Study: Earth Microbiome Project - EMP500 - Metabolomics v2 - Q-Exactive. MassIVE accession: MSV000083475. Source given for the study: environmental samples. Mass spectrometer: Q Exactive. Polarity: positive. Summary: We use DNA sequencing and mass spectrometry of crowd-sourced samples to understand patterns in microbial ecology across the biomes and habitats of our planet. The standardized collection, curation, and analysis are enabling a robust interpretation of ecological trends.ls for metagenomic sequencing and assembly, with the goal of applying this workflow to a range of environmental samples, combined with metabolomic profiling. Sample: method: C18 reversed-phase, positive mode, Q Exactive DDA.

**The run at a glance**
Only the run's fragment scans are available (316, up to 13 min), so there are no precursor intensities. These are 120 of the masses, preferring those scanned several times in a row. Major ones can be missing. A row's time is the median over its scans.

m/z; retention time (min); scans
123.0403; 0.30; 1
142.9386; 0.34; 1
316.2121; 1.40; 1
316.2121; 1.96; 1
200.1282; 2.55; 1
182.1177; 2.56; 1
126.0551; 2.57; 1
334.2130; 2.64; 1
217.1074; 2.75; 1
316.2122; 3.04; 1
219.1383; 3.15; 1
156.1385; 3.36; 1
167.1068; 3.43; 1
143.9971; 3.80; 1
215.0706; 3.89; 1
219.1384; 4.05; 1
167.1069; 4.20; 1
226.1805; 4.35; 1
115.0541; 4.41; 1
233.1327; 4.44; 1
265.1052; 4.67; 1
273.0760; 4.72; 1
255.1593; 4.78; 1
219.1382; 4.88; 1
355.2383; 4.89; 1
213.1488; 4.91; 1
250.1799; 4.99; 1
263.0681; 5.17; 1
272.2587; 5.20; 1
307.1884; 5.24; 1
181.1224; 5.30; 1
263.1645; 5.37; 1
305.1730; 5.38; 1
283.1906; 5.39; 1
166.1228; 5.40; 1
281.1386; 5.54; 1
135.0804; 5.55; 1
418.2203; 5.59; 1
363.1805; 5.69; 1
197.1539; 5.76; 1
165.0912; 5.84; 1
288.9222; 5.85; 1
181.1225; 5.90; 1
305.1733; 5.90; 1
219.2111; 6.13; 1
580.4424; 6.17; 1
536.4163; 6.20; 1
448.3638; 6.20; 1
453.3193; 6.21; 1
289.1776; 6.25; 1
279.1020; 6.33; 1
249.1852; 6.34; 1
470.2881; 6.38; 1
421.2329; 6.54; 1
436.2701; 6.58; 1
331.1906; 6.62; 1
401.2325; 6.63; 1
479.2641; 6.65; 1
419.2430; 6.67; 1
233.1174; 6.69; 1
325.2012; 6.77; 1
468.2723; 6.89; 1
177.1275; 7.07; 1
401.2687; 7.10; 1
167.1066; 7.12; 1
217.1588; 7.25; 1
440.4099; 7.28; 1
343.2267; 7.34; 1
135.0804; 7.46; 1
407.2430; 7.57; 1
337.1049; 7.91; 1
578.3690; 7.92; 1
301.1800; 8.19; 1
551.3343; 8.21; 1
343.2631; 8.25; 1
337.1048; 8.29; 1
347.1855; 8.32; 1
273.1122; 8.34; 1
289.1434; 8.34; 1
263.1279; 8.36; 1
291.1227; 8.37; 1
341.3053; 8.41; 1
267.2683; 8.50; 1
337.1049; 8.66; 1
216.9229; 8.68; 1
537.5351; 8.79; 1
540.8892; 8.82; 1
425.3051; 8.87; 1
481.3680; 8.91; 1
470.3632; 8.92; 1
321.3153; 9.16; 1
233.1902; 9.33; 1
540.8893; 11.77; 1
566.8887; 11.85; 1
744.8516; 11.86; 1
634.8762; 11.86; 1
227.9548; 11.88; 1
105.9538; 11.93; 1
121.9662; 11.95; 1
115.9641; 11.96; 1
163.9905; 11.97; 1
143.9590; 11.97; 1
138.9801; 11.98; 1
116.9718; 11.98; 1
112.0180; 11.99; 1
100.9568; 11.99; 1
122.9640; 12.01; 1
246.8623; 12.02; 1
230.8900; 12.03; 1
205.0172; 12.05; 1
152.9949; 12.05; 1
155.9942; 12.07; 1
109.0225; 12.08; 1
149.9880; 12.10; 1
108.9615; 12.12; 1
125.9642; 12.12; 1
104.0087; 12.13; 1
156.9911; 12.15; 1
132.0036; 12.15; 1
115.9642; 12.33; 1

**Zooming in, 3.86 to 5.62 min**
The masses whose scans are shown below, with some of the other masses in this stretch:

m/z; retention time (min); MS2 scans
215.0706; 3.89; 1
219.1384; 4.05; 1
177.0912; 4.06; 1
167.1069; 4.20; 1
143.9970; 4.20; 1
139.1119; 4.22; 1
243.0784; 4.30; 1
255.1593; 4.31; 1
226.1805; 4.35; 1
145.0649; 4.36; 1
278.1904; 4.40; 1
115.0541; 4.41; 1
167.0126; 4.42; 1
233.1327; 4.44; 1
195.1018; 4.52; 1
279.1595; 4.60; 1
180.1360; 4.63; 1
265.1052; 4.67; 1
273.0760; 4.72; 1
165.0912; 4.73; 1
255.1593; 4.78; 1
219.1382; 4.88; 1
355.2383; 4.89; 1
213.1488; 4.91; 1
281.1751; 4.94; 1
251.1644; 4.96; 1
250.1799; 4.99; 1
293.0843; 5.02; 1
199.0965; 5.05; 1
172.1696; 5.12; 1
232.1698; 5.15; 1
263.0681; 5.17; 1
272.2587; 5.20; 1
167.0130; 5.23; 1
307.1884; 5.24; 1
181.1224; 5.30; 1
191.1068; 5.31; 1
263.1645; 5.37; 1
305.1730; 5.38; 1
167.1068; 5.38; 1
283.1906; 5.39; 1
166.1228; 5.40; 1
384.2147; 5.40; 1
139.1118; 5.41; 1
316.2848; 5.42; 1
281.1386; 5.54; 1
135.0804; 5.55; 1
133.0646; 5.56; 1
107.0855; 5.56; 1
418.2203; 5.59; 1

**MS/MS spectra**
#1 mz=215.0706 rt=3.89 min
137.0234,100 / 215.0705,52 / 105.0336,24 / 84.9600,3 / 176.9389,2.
[M+H]+ of C13H10O3; best candidate, uncertain: 2,4-Dihydroxybenzophenone, O=C(c1ccccc1)c1ccc(O)cc1O. Estimated probability 0.61.
Structure candidates for C13H10O3 [M+H]+, most likely first: 2,4-Dihydroxybenzophenone, O=C(c1ccccc1)c1ccc(O)cc1O, p=0.61; other, p=0.39

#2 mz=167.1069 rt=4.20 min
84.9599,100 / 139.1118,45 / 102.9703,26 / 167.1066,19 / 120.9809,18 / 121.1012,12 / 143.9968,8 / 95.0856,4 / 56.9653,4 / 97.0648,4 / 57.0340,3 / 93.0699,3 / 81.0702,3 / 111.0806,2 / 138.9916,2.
Tentative composition C10H15O2+. Much of the strong signal is not assigned to this ion.

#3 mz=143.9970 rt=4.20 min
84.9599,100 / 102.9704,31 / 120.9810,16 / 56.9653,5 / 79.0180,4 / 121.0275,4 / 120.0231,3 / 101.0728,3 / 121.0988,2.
Reads as inorganic or metal-containing ion. Estimated probability 0.80.

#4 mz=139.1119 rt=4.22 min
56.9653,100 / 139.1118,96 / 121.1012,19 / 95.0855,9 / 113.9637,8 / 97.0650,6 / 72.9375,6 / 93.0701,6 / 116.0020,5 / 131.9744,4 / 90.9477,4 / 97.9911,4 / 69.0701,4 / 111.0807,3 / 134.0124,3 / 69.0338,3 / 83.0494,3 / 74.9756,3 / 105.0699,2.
Peaks explained: 121.1012 C9H13+, 95.0855 C7H11+. The ion is C9H15O+.

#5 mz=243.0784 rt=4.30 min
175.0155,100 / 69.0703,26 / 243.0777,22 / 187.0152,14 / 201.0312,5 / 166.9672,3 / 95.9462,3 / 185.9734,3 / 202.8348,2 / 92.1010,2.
Peaks explained: 187.0152 C7H8O4P+, 175.0155 C6H8O4P+, 69.0703 C5H9+. Ion C11H16O4P+, likely [M+H]+ of C11H15O4P; structure open. Estimated probability 0.78. Class: Organic phosphoric acids and derivatives.
Structure candidates for C11H15O4P [M+H]+, most likely first: CC1(C)COP(=O)(Oc2ccccc2)OC1, p=0.49; CC1(C)CCOP(=O)(Oc2ccccc2)O1, p=0.08; CC1CC(C)OP(=O)(Oc2ccccc2)O1, p=0.03; other, p=0.40

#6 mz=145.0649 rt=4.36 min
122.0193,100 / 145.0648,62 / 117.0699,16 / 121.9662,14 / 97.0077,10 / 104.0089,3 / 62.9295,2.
Tentative composition C10H9O+. Another ion of the same compound would help confirm this. Much of the strong signal is not assigned to this ion.

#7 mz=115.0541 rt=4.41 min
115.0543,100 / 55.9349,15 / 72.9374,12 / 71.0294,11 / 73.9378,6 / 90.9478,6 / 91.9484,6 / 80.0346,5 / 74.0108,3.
Reads as inorganic or metal-containing ion. This scan alone may not settle the call. Estimated probability 0.78.

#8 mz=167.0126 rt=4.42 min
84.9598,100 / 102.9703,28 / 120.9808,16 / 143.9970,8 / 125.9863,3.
Reads as inorganic or metal-containing ion. Estimated probability 0.80.

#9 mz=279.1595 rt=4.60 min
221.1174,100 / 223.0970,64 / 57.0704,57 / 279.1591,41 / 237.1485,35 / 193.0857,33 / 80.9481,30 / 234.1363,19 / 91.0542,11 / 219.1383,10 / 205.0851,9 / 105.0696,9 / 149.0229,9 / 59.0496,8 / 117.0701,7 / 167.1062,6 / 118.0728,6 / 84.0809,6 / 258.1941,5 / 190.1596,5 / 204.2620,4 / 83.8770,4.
Ion C16H23O4+, likely [M+H]+ of C16H22O4; structure open. Estimated probability 0.85.

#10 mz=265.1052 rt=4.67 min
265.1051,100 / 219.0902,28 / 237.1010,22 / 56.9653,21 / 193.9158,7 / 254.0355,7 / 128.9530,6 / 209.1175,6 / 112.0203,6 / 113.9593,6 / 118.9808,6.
Tentative composition C12H18NaO5+. This scan alone may not settle the call.

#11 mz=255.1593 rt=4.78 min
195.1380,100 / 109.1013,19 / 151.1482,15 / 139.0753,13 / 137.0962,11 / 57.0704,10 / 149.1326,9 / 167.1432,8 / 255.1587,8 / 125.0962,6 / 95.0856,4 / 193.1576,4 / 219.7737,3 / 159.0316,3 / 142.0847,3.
Ion C14H23O4+, likely [M+H]+ of C14H22O4; structure open. Estimated probability 0.90.

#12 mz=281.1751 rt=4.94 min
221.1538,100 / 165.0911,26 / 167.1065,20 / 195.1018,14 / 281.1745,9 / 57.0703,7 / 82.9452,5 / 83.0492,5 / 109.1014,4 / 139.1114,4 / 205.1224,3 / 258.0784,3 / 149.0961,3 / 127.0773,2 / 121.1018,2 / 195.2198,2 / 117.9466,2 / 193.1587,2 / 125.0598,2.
Ion C16H25O4+, likely [M+H]+ of C16H24O4; structure open. Estimated probability 0.82.

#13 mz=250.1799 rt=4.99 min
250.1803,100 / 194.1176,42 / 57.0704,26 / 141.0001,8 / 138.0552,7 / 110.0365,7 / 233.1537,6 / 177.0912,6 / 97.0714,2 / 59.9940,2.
[M+H]+ of C15H23NO2; best candidate, uncertain: 3,5-ditert-butyl-4-hydroxybenzamide, CC(C)(C)c1cc(C(N)=O)cc(C(C)(C)C)c1O. Estimated probability 0.60.
Structure candidates for C15H23NO2 [M+H]+, most likely first: 3,5-ditert-butyl-4-hydroxybenzamide, CC(C)(C)c1cc(C(N)=O)cc(C(C)(C)C)c1O, p=0.60; 2,3-ditert-butyl-4-hydroxybenzamide, CC(C)(C)c1c(O)ccc(C(N)=O)c1C(C)(C)C, p=0.04; other, p=0.36

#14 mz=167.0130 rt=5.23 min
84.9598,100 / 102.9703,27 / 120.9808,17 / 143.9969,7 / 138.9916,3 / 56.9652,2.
Reads as inorganic or metal-containing ion. Estimated probability 0.80.

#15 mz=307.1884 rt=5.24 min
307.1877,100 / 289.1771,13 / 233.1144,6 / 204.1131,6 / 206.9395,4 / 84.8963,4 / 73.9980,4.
Tentative composition C16H28NaO4+. This scan alone may not settle the call. Estimated probability 0.81.

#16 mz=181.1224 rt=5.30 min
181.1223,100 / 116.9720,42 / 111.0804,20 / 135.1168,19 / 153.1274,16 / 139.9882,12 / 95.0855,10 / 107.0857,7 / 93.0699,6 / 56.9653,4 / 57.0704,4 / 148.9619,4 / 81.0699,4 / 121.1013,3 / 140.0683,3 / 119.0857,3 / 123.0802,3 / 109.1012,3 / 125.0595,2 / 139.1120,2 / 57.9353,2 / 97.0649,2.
The ion is C11H17O2+. Estimated probability 0.97.

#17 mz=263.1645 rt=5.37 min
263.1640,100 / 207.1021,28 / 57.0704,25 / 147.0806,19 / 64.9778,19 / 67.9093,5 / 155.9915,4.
Ion C16H23O3+, likely [M+H]+ of C16H22O3; structure open. Estimated probability 0.88.

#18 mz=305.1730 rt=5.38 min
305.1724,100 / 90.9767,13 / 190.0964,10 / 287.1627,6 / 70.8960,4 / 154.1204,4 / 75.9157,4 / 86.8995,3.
The ion is C16H26NaO4+. Another ion of the same compound would help confirm this.

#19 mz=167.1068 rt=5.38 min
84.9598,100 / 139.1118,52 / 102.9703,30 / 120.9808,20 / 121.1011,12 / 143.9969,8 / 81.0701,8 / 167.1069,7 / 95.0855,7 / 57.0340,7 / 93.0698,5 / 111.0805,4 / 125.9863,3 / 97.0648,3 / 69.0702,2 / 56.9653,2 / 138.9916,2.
The ion is C10H15O2+. Much of the strong signal is not assigned to this ion.

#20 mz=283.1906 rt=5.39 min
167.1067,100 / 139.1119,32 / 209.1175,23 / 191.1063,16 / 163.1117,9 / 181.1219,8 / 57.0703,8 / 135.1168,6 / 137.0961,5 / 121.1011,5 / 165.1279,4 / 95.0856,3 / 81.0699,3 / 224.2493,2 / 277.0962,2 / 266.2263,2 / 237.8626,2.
Ion C16H27O4+, likely [M+H]+ of C16H26O4; structure open. Estimated probability 0.88.

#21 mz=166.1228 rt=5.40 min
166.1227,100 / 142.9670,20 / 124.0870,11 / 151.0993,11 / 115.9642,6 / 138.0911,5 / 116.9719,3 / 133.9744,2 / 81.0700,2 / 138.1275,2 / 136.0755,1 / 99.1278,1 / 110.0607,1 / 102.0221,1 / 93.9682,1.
Tentative composition C10H16NO+.

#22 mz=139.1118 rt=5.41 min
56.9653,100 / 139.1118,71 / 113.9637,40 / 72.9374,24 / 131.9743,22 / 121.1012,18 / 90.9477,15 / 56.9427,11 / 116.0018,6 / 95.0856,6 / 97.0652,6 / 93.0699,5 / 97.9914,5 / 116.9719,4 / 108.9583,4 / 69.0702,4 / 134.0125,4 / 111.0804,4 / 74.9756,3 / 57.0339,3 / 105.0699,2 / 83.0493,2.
Peaks explained: 121.1012 C9H13+, 95.0856 C7H11+. The ion is C9H15O+. Much of the strong signal is not assigned to this ion.

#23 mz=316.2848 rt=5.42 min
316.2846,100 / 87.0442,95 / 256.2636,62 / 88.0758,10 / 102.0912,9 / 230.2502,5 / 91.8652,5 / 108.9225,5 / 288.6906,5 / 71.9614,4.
Tentatively 2-[dodecyl(2-hydroxyethyl)amino]ethyl acetate, CCCCCCCCCCCCN(CCO)CCOC(C)=O or a related isomer (C18H37NO3, [M+H]+). Estimated probability 0.51.
Structure candidates for C18H37NO3 [M+H]+, most likely first: 2-[dodecyl(2-hydroxyethyl)amino]ethyl acetate, CCCCCCCCCCCCN(CCO)CCOC(C)=O, p=0.35; other, p=0.65

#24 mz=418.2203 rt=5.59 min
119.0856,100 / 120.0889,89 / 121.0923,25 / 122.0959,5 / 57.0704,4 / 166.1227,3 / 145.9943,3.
Tentative composition C21H33NNaO6+. Another ion of the same compound would help confirm this. Much of the strong signal is not assigned to this ion.

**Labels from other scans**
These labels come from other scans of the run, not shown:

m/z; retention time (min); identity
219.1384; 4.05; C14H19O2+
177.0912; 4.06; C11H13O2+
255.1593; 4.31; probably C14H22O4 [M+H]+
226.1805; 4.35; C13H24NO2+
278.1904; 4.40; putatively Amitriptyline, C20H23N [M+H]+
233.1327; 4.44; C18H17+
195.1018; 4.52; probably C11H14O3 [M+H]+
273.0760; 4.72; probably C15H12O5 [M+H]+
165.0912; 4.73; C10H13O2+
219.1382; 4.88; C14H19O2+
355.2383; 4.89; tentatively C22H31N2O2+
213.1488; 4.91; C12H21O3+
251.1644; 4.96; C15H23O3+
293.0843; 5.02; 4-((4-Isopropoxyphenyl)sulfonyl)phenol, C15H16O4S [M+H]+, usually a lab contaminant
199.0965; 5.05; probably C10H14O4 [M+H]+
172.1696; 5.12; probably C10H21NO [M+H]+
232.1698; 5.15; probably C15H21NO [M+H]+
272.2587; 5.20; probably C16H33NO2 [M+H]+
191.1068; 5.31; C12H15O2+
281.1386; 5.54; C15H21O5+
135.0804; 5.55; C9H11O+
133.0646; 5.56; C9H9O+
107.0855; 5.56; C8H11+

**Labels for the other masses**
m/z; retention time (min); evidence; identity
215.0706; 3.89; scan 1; tentatively 2,4-Dihydroxybenzophenone, C13H10O3 [M+H]+, usually a lab contaminant
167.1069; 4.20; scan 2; tentatively C10H15O2+ (the spectrum may be mixed)
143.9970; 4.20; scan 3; probably an inorganic or metal-containing ion
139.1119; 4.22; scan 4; probably C9H15O+
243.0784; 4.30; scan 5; probably C11H15O4P [M+H]+
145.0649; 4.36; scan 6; tentatively C10H9O+ (the spectrum may be mixed)
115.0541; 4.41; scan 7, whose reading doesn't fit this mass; not assigned
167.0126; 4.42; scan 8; probably an inorganic or metal-containing ion
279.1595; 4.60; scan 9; probably C16H22O4 [M+H]+
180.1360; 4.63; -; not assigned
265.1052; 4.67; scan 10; tentatively C12H18NaO5+
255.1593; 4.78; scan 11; probably C14H22O4 [M+H]+
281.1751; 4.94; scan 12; probably C16H24O4 [M+H]+
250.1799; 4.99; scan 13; tentatively 3,5-ditert-butyl-4-hydroxybenzamide, C15H23NO2 [M+H]+, usually a lab contaminant
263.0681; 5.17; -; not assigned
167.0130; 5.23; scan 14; probably an inorganic or metal-containing ion
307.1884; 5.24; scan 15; tentatively C16H28NaO4+
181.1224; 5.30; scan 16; C11H17O2+
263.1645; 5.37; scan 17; probably C16H22O3 [M+H]+
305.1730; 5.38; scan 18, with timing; probably [M+Na]+ of the molecule that gives 283.1906 (C16H26O4)
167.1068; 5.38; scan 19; probably C10H15O2+ (the spectrum may be mixed)
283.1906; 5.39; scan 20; probably C16H26O4 [M+H]+
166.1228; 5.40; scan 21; tentatively C10H16NO+
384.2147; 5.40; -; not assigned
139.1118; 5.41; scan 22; probably C9H15O+ (the spectrum may be mixed)
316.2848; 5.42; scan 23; tentatively 2-[dodecyl(2-hydroxyethyl)amino]ethyl acetate or an isomer, C18H37NO3 [M+H]+, usually a lab contaminant
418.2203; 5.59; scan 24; tentatively C21H33NNaO6+ (the spectrum may be mixed)

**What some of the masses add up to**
- At 5.39 min, 2 masses probably come from one molecule, C16H26O4: 283.1906 [M+H]+ and 305.1730 [M+Na]+.